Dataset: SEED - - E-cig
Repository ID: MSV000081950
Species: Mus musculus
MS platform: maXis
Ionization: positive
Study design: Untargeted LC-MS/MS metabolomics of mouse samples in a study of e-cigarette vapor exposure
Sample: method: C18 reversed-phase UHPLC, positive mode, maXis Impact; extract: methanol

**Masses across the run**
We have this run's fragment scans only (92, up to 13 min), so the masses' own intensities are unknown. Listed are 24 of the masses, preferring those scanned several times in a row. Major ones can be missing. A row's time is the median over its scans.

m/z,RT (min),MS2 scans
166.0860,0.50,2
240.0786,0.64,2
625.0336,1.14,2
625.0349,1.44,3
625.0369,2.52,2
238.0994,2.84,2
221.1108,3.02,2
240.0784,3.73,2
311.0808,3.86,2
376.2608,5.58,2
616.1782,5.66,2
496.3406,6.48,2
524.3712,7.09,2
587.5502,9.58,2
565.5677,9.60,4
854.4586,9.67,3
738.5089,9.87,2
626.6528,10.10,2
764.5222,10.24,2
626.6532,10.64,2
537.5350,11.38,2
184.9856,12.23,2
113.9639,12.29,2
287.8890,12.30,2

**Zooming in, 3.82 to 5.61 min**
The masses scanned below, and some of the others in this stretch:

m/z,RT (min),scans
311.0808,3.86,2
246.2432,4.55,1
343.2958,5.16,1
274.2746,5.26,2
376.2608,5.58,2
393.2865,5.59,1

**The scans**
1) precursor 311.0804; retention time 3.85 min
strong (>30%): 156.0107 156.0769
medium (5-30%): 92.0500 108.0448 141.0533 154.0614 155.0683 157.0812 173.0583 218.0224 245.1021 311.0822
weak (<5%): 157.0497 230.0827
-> Likely Sulfadimethoxine, COc1cc(NS(=O)(=O)c2ccc(N)cc2)nc(OC)n1 (C12H14N4O4S, [M+H]+). Likely class: Benzene and substituted derivatives.
Peak formulas, by exact mass: m/z 92.0500 C6H6N+ (piece *c1ccc(N)cc1); m/z 108.0448 C6H6NO+; m/z 154.0614 C6H8N3O2+ (piece *Nc1cc(OC)nc(OC)n1); m/z 156.0107 C6H6NO2S+ (piece *S(=O)(=O)c1ccc(N)cc1); m/z 156.0769 C6H10N3O2+ (piece *Nc1cc(OC)nc(OC)n1); m/z 218.0224 C6H8N3O4S+ (piece *S(=O)(=O)Nc1cc(OC)nc(OC)n1); m/z 245.1021 C12H13N4O2+ loss of H2O2S; m/z 311.0822 C12H15N4O4S+ precursor
Candidates for C12H14N4O4S [M+H]+, with the chance of each: Sulfadimethoxine, COc1cc(NS(=O)(=O)c2ccc(N)cc2)nc(OC)n1: 0.79; sulphamoprine, COc1cc(OC)nc(NS(=O)(=O)c2ccc(N)cc2)n1: 0.09; Sulfadoxine, COc1ncnc(NS(=O)(=O)c2ccc(N)cc2)c1OC: 0.05; something else: 0.07

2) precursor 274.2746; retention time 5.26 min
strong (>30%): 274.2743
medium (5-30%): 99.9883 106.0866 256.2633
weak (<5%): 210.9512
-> Ion formula C16H36NO2+; adduct and structure open.
Peak formulas, by exact mass: m/z 106.0866 C4H12NO2+ loss of C12H24; m/z 256.2633 C16H34NO+ loss of H2O; m/z 274.2743 C16H36NO2+ precursor

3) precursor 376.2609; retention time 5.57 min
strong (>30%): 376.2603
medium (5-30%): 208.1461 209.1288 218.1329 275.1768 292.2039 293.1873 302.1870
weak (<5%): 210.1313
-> [M+H]+ of C21H33N3O3; best candidate, uncertain: CC(C)(C)C(=O)Nc1cc(NC(=O)C(C)(C)C)cc(NC(=O)C(C)(C)C)c1.
Peak formulas, by exact mass: m/z 209.1288 C11H17N2O2+ loss of C10H17NO; m/z 275.1768 C16H23N2O2+ loss of C5H11NO; m/z 293.1873 C16H25N2O3+ loss of C5H9N; m/z 302.1870 C17H24N3O2+ loss of C4H10O; m/z 376.2603 C21H34N3O3+ precursor
Candidates for C21H33N3O3 [M+H]+, with the chance of each: CC(C)(C)C(=O)Nc1cc(NC(=O)C(C)(C)C)cc(NC(=O)C(C)(C)C)c1: 0.70; something else: 0.30

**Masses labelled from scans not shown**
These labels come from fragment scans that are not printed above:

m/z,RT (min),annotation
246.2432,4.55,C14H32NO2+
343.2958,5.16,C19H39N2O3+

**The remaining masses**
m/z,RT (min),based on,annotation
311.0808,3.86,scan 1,"likely Sulfadimethoxine, C12H14N4O4S [M+H]+, often an added standard"
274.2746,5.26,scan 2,C16H36NO2+
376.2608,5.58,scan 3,"tentatively CC(C)(C)C(=O)Nc1cc(NC(=O)C(C)(C)C)cc(NC(=O)C(C)(C)C)c1, C21H33N3O3 [M+H]+, usually a lab contaminant"
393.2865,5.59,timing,"probably [M+NH4]+ of the molecule that gives 376.2608 (C21H33N3O3), usually a lab contaminant"

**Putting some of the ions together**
- At 5.58 min, 2 masses probably come from one molecule, tentatively CC(C)(C)C(=O)Nc1cc(NC(=O)C(C)(C)C)cc(NC(=O)C(C)(C)C)c1 (C21H33N3O3), usually a lab contaminant: 376.2608 [M+H]+ and 393.2865 [M+NH4]+.